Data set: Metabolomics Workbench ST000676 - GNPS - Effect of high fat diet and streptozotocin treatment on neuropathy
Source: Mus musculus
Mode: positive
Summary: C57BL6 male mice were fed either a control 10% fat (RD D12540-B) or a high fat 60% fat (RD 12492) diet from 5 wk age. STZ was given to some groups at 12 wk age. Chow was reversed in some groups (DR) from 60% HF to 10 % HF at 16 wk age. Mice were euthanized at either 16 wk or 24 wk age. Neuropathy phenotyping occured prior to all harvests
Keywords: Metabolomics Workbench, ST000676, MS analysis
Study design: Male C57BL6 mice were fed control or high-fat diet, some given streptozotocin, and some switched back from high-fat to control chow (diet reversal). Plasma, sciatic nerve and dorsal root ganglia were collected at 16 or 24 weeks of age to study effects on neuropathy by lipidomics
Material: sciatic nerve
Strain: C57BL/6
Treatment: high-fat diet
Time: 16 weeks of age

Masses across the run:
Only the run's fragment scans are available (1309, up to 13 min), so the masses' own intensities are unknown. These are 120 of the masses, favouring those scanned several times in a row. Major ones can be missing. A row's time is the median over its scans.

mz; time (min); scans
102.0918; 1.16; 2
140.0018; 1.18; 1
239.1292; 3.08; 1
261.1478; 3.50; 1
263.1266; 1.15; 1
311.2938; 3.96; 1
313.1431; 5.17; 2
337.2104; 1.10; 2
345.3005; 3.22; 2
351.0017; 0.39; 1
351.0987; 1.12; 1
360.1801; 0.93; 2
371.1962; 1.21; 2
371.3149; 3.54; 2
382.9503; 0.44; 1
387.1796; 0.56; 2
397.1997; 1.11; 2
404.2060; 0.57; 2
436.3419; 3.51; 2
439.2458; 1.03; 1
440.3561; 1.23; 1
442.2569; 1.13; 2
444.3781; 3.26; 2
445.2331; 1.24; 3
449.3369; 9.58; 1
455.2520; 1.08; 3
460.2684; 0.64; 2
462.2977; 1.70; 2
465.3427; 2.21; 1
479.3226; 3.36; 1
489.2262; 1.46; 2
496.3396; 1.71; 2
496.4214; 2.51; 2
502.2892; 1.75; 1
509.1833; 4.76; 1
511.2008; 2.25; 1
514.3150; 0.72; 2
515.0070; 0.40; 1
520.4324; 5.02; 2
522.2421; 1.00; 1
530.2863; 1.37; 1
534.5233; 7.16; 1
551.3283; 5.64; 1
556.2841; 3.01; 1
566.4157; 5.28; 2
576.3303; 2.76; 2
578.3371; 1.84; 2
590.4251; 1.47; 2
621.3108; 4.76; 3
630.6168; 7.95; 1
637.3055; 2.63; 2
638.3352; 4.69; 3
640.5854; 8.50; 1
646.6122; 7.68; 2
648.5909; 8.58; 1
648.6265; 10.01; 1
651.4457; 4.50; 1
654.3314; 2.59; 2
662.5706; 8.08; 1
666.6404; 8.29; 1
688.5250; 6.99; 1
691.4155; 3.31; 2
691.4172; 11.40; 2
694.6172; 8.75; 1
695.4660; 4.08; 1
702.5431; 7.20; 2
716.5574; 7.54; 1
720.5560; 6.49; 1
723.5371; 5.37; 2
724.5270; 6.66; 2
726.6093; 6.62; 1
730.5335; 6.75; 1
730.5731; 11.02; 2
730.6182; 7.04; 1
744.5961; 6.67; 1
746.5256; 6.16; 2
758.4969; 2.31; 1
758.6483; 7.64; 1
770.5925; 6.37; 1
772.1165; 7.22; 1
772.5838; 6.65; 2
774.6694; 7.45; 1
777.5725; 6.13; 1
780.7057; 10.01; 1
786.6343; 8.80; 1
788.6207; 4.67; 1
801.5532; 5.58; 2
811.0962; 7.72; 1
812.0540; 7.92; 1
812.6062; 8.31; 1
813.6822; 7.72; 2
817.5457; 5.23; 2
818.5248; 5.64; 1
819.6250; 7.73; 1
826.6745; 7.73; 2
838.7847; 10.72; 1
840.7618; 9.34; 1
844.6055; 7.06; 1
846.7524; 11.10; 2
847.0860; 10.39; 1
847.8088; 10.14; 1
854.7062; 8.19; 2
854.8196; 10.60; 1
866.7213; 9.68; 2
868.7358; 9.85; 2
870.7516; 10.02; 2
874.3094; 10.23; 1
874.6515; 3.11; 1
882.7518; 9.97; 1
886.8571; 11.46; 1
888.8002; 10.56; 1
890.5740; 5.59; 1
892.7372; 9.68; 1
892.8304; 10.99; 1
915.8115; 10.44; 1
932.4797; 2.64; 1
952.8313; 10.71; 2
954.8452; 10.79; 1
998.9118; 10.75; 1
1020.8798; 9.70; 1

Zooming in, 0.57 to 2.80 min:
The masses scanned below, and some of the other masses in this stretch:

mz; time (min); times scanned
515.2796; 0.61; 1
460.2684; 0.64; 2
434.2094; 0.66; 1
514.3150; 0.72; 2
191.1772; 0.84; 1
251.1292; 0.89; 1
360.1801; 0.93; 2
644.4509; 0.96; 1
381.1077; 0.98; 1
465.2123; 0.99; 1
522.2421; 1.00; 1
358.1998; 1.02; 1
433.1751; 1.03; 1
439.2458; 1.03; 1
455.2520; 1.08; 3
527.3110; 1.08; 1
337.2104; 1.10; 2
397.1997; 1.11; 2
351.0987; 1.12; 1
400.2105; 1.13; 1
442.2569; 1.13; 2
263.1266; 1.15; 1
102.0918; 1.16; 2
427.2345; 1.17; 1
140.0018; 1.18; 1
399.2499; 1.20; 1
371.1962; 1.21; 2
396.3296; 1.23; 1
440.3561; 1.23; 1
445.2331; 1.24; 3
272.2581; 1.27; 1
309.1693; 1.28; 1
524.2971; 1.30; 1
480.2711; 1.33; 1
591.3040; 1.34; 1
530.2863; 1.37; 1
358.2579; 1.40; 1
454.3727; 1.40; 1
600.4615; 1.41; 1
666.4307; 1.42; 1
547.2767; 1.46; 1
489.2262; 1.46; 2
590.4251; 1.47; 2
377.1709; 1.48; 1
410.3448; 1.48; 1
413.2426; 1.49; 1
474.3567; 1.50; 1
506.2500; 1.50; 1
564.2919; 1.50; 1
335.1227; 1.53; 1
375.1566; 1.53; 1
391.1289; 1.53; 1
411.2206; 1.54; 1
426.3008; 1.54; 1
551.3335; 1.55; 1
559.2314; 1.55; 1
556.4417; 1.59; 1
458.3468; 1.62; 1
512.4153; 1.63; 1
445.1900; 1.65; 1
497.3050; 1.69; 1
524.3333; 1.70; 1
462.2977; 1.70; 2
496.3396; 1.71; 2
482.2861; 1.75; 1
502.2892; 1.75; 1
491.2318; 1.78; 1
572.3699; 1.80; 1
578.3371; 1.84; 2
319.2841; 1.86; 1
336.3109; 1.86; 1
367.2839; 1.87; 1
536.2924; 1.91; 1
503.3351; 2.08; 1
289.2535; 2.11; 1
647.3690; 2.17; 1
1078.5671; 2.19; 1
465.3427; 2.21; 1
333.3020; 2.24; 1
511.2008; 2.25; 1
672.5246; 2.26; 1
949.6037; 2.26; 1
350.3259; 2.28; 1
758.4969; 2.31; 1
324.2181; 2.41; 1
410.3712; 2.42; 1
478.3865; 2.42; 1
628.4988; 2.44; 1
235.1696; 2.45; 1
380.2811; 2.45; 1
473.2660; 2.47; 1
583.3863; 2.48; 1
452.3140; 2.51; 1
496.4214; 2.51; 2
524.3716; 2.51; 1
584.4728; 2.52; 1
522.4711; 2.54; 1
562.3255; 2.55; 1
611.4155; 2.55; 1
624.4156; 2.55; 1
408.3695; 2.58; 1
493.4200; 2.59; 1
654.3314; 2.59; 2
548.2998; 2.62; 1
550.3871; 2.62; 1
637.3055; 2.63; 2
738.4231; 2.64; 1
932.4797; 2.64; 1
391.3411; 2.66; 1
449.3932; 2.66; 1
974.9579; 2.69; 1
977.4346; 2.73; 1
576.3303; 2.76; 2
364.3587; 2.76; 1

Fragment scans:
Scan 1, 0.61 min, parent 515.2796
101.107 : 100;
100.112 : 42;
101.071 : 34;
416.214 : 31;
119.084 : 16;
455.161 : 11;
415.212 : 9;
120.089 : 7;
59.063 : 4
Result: By mass alone: 101.107 C5H13N2+, 101.071 C4H9N2O+, 100.112 C6H14N+.

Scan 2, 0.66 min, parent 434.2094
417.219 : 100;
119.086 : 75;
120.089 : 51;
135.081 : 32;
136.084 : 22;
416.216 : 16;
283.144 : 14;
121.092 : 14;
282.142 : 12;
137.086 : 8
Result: By mass alone: 119.086 C9H11+.

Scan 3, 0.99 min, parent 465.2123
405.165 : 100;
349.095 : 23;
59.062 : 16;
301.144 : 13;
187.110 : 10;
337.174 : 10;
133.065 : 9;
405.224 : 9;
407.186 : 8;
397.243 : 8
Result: Tentative formulas, best first: C25H29N4O5+ 0.10.

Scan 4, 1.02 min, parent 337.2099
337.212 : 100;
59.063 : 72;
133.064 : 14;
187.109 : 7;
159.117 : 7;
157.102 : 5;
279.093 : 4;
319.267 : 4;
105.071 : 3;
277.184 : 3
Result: By mass alone: 159.117 C12H15+.

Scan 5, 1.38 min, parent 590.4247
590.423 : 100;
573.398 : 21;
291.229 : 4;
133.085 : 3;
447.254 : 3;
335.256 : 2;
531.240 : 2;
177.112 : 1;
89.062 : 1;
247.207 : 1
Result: Tentatively CCCCCCCCCc1ccc(OCCOCCOCCOCCOCCOCCOCCOCCO)cc1 (C31H56O9, [M+NH4]+). This scan alone may not settle the call. (p = 0.56).
Possible structures for C31H56O9 [M+NH4]+ (probability):
- CCCCCCCCCc1ccc(OCCOCCOCCOCCOCCOCCOCCOCCO)cc1 (0.56)
- CCCCC(CCCC)c1ccc(OCCOCCOCCOCCOCCOCCOCCOCCO)cc1 (0.03)
- not listed (0.41)
Peaks:
- m/z 590.423 C31H60NO9+ precursor
- m/z 573.398 C31H57O9+ loss of NH3
- m/z 247.207 C17H27O+

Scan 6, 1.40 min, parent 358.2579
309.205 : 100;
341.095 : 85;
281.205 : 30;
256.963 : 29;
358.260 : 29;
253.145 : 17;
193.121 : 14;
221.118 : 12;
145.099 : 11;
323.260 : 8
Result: Best ion formula, uncertain: C19H36NO5+. The call may need more than this one scan. Some main peaks are unassigned, so the spectrum may be mixed.

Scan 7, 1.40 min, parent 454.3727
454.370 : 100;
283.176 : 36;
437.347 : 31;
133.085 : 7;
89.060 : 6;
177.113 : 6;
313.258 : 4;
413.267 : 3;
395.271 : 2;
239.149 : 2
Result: Tentatively CCCCCCCCCCCOCCOCCOCCOCCOCCOCCO or a related isomer (C23H48O7, [M+NH4]+). (p = 0.50). Class: Organooxygen compounds.
Possible structures for C23H48O7 [M+NH4]+ (probability):
- CCCCCCCCCCCOCCOCCOCCOCCOCCOCCO (0.39)
- CCCCCCCCCC(C)OCCOCCOCCOCCOCCOCCO (in silico) (0.03)
- not listed (0.58)
Peaks:
- m/z 454.370 C23H52NO7+ precursor
- m/z 437.347 C23H49O7+ loss of NH3
- m/z 283.176 C12H27O7+
- m/z 239.149 C10H23O6+
- m/z 177.113 C8H17O4+
- m/z 133.085 C6H13O3+
- m/z 89.060 C4H9O2+

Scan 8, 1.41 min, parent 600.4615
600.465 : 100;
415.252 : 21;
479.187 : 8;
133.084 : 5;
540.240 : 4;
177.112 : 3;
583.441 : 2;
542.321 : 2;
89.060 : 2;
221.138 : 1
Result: Tentatively Polidocanol, CCCCCCCCCCCCOCCOCCOCCOCCOCCOCCOCCOCCOCCO or a related isomer (C30H62O10, [M+NH4]+). (p = 0.58). Class: Organooxygen compounds.
Peaks:
- m/z 600.465 C30H66NO10+ precursor
- m/z 583.441 C30H63O10+ loss of NH3
- m/z 415.252 C18H39O10+
- m/z 221.138 C10H21O5+
- m/z 177.112 C8H17O4+
- m/z 89.060 C4H9O2+

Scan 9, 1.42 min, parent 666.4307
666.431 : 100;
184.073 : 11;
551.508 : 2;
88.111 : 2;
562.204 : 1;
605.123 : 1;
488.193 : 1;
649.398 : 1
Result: Best ion formula, uncertain: C33H65NO10P+. (p = 0.72).
Peaks:
- m/z 666.431 C33H65NO10P+ precursor
- m/z 184.073 C5H15NO4P+
- m/z 88.111 C5H14N+

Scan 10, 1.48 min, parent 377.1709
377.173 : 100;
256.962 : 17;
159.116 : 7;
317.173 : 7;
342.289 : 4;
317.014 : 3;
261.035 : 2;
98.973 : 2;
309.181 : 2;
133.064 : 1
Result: Best ion formula, uncertain: C22H26NaO4+. Another ion of the same compound would help confirm this.

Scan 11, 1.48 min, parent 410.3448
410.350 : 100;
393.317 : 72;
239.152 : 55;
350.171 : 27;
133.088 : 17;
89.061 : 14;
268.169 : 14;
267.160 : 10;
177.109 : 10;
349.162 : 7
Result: Composition C21H48NO6+; not identified further. This scan alone may not settle the call.

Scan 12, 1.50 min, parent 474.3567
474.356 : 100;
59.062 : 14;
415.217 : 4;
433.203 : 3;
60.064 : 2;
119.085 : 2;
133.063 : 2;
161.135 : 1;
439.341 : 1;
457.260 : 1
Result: Best ion formula, uncertain: C29H48NO4+. This scan alone may not settle the call.

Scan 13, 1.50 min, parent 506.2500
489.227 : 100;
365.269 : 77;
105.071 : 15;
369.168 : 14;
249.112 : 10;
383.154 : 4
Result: Best ion formula, uncertain: C30H36NO6+. (p = 0.57).
Peaks:
- m/z 489.227 C30H33O6+ loss of NH3
- m/z 369.168 C22H25O5+
- m/z 249.112 C14H17O4+
- m/z 105.071 C8H9+

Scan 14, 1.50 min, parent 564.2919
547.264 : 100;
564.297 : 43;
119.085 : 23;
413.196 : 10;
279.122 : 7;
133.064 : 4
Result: Best ion formula, uncertain: C33H42NO7+. (p = 0.57).
Peaks:
- m/z 564.297 C33H42NO7+ precursor
- m/z 547.264 C33H39O7+ loss of NH3
- m/z 413.196 C24H29O6+
- m/z 279.122 C15H19O5+
- m/z 133.064 C9H9O+
- m/z 119.085 C9H11+

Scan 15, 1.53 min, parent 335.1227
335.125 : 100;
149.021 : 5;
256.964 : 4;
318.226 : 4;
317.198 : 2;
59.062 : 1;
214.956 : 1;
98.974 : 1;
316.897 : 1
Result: Best ion formula, uncertain: C19H20NaO4+. Another ion of the same compound would help confirm this.

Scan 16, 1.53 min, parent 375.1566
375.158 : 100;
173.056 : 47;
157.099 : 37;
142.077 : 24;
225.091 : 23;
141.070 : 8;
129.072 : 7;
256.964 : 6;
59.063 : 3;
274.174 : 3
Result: Ion C22H24NaO4+, likely [M+Na]+ of C22H24O4; structure open. (p = 0.77).
Peaks:
- m/z 375.158 C22H24NaO4+ precursor
- m/z 225.091 C15H13O2+
- m/z 173.056 C9H10NaO2+
- m/z 142.077 C11H10+•
- m/z 141.070 C11H9+

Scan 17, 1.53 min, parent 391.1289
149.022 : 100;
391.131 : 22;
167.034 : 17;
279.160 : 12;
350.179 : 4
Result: Comes out with scan 16, and together they fit one molecule, C22H24O4, as [M+Na]+ there and [M+K]+ here. From this scan alone: [M+Na]+ of C20H20N2O5, probably COCN1C(=O)N(COC)C(=O)C(c2ccccc2)(c2ccccc2)C1=O. This scan alone may not settle the call. (p = 0.77).
Possible structures for C20H20N2O5 [M+Na]+ (probability):
- COCN1C(=O)N(COC)C(=O)C(c2ccccc2)(c2ccccc2)C1=O (0.77)
- not listed (0.23)
Peaks:
- m/z 167.034 C8H7O4+
- m/z 149.022 C8H5O3+

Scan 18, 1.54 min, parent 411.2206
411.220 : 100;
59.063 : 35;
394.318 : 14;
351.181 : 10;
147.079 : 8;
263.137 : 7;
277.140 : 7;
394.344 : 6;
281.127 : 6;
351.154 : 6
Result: No annotation.

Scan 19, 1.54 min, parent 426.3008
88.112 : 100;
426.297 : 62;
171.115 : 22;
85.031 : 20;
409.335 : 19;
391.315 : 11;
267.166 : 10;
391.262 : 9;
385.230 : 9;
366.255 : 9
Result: Composition C27H40NO3+; not identified further. This scan alone may not settle the call. (p = 0.95).
Peaks:
- m/z 426.297 C27H40NO3+ precursor
- m/z 391.262 C27H35O2+ loss of H2O + NH3
- m/z 88.112 C5H14N+

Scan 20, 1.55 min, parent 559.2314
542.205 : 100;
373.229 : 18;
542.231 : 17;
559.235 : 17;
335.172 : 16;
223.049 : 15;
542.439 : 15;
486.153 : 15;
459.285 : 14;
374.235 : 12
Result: Tentative formulas, best first: C25H39N2O10S+ 0.42; C32H32N4NaO4+ 0.14. Losses from the precursor: NH3 to 542.205.

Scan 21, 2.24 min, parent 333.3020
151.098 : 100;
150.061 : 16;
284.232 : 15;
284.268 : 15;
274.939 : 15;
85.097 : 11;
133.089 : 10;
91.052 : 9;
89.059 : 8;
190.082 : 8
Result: Composition C19H41O4+; not identified further. This scan alone may not settle the call.

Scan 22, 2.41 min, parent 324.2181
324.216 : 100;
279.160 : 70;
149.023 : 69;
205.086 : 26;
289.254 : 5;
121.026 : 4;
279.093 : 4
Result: Composition C18H30NO4+; not identified further. This scan alone may not settle the call. (p = 0.94).
Peaks:
- m/z 324.216 C18H30NO4+ precursor
- m/z 279.160 C16H23O4+ loss of C2H7N
- m/z 149.023 C8H5O3+

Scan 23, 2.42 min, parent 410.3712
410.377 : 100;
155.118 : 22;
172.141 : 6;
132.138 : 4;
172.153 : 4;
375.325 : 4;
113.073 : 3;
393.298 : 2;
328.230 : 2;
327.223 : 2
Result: By mass alone: 132.138 C7H18NO+.

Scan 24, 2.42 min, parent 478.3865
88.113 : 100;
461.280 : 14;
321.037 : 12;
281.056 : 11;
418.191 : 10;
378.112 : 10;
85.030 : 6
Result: Composition C29H52NO4+; not identified further. This scan alone may not settle the call. (p = 0.94).
Peaks:
- m/z 88.113 C5H14N+

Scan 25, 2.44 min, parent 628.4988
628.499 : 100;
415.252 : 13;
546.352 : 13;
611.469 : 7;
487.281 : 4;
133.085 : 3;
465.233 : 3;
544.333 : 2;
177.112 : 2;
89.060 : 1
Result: Ion C32H70NO10+, likely [M+NH4]+ of C32H66O10; structure open. (p = 0.84).
Possible structures for C32H66O10 [M+NH4]+ (probability):
- CCCCCCCCCCCCCCOCCOCCOCCOCCOCCOCCOCCOCCOCCO (0.44)
- CCCCCCCCCCCCC(C)OCCOCCOCCOCCOCCOCCOCCOCCOCCO (in silico) (0.03)
- not listed (0.53)
Peaks:
- m/z 628.499 C32H70NO10+ precursor
- m/z 611.469 C32H67O10+ loss of NH3
- m/z 415.252 C18H39O10+
- m/z 177.112 C8H17O4+
- m/z 133.085 C6H13O3+
- m/z 89.060 C4H9O2+

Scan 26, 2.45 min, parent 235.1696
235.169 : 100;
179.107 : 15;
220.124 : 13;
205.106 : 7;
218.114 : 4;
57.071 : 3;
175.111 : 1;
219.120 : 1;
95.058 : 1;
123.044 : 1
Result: [M+H]+ of C15H22O2, probably 3,5-Ditert-butyl-4-hydroxybenzaldehyde, CC(C)(C)c1cc(C=O)cc(C(C)(C)C)c1O.

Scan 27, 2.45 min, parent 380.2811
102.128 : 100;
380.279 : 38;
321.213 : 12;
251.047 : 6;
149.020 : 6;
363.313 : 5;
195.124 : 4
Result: Tentative formulas, best first: C22H38NO4+ 0.21; C19H42NO4S+ 0.11. By mass alone: 102.128 C6H16N+.

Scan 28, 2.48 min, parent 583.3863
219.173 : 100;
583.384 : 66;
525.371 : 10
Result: Best ion formula, uncertain: C33H51N4O5+. (p = 0.57).
Possible structures for C33H47N3O5 [M+NH4]+ (probability):
- CC(C)(C)c1cc(Cn2c(=O)[nH]c(=O)n(Cc3cc(C(C)(C)C)c(O)c(C(C)(C)C)c3)c2=O)cc(C(C)(C)C)c1O (0.46)
- not listed (0.54)
Peaks:
- m/z 583.384 C33H51N4O5+ precursor
- m/z 525.371 C32H49N2O4+ loss of CH2N2O
- m/z 219.173 C15H23O+

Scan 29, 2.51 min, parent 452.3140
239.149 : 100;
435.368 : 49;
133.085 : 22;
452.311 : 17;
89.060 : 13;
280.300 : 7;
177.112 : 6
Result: Best ion formula, uncertain: C22H47NO6P+. This scan alone may not settle the call.

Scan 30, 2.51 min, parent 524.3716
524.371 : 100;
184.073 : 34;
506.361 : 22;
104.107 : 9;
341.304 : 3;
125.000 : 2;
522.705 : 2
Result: Fragments are those of a lysophosphatidylcholine. Mass fits LPC 18:0, C26H54NO7P, as [M+H]+.
Peaks:
- m/z 524.371 C26H55NO7P+ precursor
- m/z 506.361 C26H53NO6P+ loss of H2O
- m/z 341.304 C21H41O3+
- m/z 184.073 C5H15NO4P+
- m/z 125.000 C2H6O4P+
- m/z 104.107 C5H14NO+

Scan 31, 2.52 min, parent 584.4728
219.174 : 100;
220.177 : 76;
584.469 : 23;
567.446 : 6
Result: Tentatively CCCCCCCCCCCCCCOCCOCCOCCOCCOCCOCCOCCOCCO or a related isomer (C30H62O9, [M+NH4]+). This scan alone may not settle the call. (p = 0.62).
Peaks:
- m/z 584.469 C30H66NO9+ precursor
- m/z 567.446 C30H63O9+ loss of NH3
- m/z 219.174 C15H23O+

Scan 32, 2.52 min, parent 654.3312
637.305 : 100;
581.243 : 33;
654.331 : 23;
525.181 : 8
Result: Tentatively CC(C)(C)c1ccc(OP2(=O)OCC3(CO2)COP(=O)(Oc2ccc(C(C)(C)C)cc2C(C)(C)C)OC3)c(C(C)(C)C)c1 (C33H50O8P2, [M+NH4]+). This scan alone may not settle the call. (p = 0.57).
Possible structures for C33H50O8P2 [M+NH4]+ (probability):
- CC(C)(C)c1ccc(OP2(=O)OCC3(CO2)COP(=O)(Oc2ccc(C(C)(C)C)cc2C(C)(C)C)OC3)c(C(C)(C)C)c1 (0.57)
- not listed (0.43)
Peaks:
- m/z 654.331 C33H54NO8P2+ precursor
- m/z 637.305 C33H51O8P2+ loss of NH3
- m/z 581.243 C29H43O8P2+ loss of C4H11N
- m/z 525.181 C25H35O8P2+

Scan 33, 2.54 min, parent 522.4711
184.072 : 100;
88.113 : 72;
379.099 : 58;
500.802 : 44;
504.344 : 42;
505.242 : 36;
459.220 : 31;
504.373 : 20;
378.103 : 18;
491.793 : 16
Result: By mass alone: 88.113 C5H14N+.

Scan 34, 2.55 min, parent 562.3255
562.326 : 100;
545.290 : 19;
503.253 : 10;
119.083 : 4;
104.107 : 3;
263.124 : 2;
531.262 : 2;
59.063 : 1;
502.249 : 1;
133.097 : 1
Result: Comes out with scan 30, and together they fit one molecule, C26H54NO7P, as [M+H]+ there and [M+K]+ here. The ion is then C26H54KNO7P+.

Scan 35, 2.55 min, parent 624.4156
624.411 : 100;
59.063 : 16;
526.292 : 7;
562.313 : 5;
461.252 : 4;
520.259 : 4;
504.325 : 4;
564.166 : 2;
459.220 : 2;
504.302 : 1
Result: Best ion formula, uncertain: C31H61NO9P+. What was isolated is the M+2 isotope of that ion.

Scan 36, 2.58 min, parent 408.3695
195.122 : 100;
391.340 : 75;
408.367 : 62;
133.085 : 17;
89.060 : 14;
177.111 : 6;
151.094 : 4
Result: Tentatively 2-[2-[2-(2-tetradecoxyethoxy)ethoxy]ethoxy]ethanol, CCCCCCCCCCCCCCOCCOCCOCCOCCO or a related isomer (C22H46O5, [M+NH4]+). (p = 0.51).
Peaks:
- m/z 408.367 C22H50NO5+ precursor
- m/z 391.340 C22H47O5+ loss of NH3
- m/z 195.122 C8H19O5+

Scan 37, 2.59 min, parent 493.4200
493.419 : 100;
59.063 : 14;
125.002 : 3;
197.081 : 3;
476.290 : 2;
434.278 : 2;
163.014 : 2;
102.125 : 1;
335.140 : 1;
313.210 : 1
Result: Best ion formula, uncertain: C26H57N2O6+. Another ion of the same compound would help confirm this.

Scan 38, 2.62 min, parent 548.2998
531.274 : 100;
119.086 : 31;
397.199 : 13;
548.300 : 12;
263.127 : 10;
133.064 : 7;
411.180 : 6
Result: Ion C33H42NO6+, likely [M+NH4]+ of C33H38O6; structure open. (p = 0.90).
Peaks:
- m/z 548.300 C33H42NO6+ precursor
- m/z 531.274 C33H39O6+ loss of NH3
- m/z 411.180 C24H27O6+
- m/z 397.199 C24H29O5+
- m/z 263.127 C15H19O4+
- m/z 133.064 C9H9O+
- m/z 119.086 C9H11+

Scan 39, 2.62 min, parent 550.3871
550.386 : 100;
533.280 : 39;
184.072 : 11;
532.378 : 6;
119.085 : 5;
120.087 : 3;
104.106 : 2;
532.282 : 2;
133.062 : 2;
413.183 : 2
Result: Composition C28H57NO7P+; not identified further.

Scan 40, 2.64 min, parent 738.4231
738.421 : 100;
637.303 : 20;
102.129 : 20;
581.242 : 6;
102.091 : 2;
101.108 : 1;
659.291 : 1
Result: By mass alone: 102.129 C6H16N+, 101.108 C5H13N2+.

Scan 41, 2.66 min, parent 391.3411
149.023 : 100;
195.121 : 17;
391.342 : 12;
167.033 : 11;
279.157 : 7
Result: Elutes with scan 36, and together they fit one molecule, C22H46O5, as [M+NH4]+ there and [M+H]+ here. That would make the ion C22H47O5+.

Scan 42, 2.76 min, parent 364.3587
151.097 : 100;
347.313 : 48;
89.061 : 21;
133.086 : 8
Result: By mass alone: 133.086 C6H13O3+, 89.061 C4H9O2+. Commonly read as 89.061 (polyethylene glycol unit), though other structures fit.

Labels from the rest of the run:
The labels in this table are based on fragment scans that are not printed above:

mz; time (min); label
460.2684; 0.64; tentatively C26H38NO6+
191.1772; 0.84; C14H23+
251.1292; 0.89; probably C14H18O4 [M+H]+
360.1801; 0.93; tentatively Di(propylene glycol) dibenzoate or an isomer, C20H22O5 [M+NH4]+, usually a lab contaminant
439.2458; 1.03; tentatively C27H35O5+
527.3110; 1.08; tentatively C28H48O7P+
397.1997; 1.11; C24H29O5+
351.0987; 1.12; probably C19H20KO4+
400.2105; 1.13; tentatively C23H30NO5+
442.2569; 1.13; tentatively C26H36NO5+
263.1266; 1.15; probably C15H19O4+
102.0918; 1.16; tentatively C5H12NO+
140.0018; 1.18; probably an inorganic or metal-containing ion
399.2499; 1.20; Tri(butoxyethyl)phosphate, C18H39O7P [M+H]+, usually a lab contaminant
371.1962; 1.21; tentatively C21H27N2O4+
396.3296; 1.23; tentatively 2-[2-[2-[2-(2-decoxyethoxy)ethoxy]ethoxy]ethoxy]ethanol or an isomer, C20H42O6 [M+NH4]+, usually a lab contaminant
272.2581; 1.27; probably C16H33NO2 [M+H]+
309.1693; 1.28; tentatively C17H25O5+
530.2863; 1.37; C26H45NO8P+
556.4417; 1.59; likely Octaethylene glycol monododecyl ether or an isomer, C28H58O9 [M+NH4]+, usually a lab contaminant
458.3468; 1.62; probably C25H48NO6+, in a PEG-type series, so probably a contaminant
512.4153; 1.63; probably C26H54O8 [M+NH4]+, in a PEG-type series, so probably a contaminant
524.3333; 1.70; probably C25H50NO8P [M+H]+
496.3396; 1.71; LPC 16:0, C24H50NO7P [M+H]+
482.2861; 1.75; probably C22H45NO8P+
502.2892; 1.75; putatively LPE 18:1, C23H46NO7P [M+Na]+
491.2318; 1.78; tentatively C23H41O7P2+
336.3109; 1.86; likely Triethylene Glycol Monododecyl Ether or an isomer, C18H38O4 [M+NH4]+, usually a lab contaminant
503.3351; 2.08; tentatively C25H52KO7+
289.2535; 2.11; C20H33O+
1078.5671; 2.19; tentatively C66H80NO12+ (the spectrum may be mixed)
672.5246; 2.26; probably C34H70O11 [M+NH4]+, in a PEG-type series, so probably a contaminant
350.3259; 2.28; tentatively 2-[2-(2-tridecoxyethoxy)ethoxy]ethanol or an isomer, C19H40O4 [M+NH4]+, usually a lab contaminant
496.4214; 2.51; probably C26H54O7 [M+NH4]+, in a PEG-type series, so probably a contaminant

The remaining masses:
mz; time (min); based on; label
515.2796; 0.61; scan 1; unassigned
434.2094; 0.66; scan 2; unassigned
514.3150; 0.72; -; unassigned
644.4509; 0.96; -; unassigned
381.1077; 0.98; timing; probably [M+K]+ of the molecule that gives 360.1801 (tentatively Di(propylene glycol) dibenzoate or an isomer), usually a lab contaminant
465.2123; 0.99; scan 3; unassigned
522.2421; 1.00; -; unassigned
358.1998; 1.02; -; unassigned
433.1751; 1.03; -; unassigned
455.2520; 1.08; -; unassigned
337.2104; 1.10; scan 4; unassigned
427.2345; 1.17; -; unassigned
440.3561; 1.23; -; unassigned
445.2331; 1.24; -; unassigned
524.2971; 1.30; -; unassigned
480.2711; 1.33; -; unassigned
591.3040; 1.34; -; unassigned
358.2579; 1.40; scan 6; tentatively C19H36NO5+ (the spectrum may be mixed)
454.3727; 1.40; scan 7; tentatively CCCCCCCCCCCOCCOCCOCCOCCOCCOCCO or an isomer, C23H48O7 [M+NH4]+, usually a lab contaminant
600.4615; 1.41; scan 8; tentatively Polidocanol or an isomer, C30H62O10 [M+NH4]+, usually a lab contaminant
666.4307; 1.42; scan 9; tentatively C33H65NO10P+
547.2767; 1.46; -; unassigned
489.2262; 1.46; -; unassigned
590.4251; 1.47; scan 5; tentatively CCCCCCCCCc1ccc(OCCOCCOCCOCCOCCOCCOCCOCCO)cc1, C31H56O9 [M+NH4]+, usually a lab contaminant
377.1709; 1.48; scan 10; tentatively C22H26NaO4+
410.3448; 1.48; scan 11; probably C21H48NO6+
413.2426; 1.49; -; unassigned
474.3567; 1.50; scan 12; tentatively C29H48NO4+
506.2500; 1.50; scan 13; tentatively C30H36NO6+
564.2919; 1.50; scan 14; tentatively C33H42NO7+
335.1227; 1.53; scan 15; tentatively C19H20NaO4+
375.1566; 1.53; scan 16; probably C22H24O4 [M+Na]+
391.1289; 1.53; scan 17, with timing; likely COCN1C(=O)N(COC)C(=O)C(c2ccccc2)(c2ccccc2)C1=O, C20H20N2O5 [M+Na]+, though it may just be [M+K]+ of the molecule that gives 375.1566 (C22H24O4)
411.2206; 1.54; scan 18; unassigned
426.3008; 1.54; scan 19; probably C27H40NO3+
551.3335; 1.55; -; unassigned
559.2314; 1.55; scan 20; unassigned
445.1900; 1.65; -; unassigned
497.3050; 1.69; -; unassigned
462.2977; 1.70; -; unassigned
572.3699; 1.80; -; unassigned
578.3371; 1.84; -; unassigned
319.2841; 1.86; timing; probably [M+H]+ of the molecule that gives 336.3109 (likely Triethylene Glycol Monododecyl Ether or an isomer), usually a lab contaminant
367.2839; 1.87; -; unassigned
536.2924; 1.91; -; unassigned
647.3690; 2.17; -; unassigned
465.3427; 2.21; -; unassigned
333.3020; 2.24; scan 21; probably C19H41O4+
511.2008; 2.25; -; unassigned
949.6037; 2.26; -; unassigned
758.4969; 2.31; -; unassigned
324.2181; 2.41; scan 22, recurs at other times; probably C18H30NO4+ (perhaps background, or a peak's tail)
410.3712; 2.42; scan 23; unassigned
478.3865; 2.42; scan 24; probably C29H52NO4+
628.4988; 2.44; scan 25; probably C32H66O10 [M+NH4]+, in a PEG-type series, so probably a contaminant
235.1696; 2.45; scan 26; likely 3,5-Ditert-butyl-4-hydroxybenzaldehyde, C15H22O2 [M+H]+, usually a lab contaminant
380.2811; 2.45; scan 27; unassigned
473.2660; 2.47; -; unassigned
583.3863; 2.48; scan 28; tentatively C33H51N4O5+
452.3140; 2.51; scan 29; tentatively C22H47NO6P+
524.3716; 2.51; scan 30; LPC 18:0, C26H54NO7P [M+H]+
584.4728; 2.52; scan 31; tentatively CCCCCCCCCCCCCCOCCOCCOCCOCCOCCOCCOCCOCCO or an isomer, C30H62O9 [M+NH4]+, usually a lab contaminant
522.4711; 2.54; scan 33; unassigned
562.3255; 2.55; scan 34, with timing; probably [M+K]+ of the molecule that gives 524.3716 (LPC 18:0)
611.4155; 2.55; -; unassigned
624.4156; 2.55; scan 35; perhaps an isotope peak of C31H61NO9P+
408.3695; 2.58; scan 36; tentatively 2-[2-[2-(2-tetradecoxyethoxy)ethoxy]ethoxy]ethanol or an isomer, C22H46O5 [M+NH4]+, usually a lab contaminant
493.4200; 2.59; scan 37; tentatively C26H57N2O6+
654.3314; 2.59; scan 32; tentatively CC(C)(C)c1ccc(OP2(=O)OCC3(CO2)COP(=O)(Oc2ccc(C(C)(C)C)cc2C(C)(C)C)OC3)c(C(C)(C)C)c1, C33H50O8P2 [M+NH4]+, usually a lab contaminant
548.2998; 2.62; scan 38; probably C33H38O6 [M+NH4]+
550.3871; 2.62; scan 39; probably C28H57NO7P+
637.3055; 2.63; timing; probably [M+H]+ of the molecule that gives 654.3314 (C33H50O8P2), usually a lab contaminant
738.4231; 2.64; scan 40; unassigned
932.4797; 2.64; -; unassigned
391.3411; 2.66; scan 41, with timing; probably [M+H]+ of the molecule that gives 408.3695 (C22H46O5), usually a lab contaminant
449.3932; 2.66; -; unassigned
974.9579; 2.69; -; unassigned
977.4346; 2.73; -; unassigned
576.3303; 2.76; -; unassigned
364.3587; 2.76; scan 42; unassigned

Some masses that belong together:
- At 0.93 min, 2 masses probably come from one molecule, tentatively Di(propylene glycol) dibenzoate or an isomer (C20H22O5), usually a lab contaminant: 360.1801 [M+NH4]+ and 381.1077 [M+K]+.
- At 1.86 min, 2 masses probably come from one molecule, likely Triethylene Glycol Monododecyl Ether or an isomer (C18H38O4), usually a lab contaminant: 336.3109 [M+NH4]+ and 319.2841 [M+H]+.
- At 2.51 min, 2 masses probably come from one molecule, LPC 18:0 (C26H54NO7P): 524.3716 [M+H]+ and 562.3255 [M+K]+.
- At 2.58 min, 2 masses probably come from one molecule, tentatively 2-[2-[2-(2-tetradecoxyethoxy)ethoxy]ethoxy]ethanol or an isomer (C22H46O5), usually a lab contaminant: 408.3695 [M+NH4]+ and 391.3411 [M+H]+.
- At 2.59 min, 2 masses probably come from one molecule, tentatively CC(C)(C)c1ccc(OP2(=O)OCC3(CO2)COP(=O)(Oc2ccc(C(C)(C)C)cc2C(C)(C)C)OC3)c(C(C)(C)C)c1 (C33H50O8P2), usually a lab contaminant: 654.3314 [M+NH4]+ and 637.3055 [M+H]+.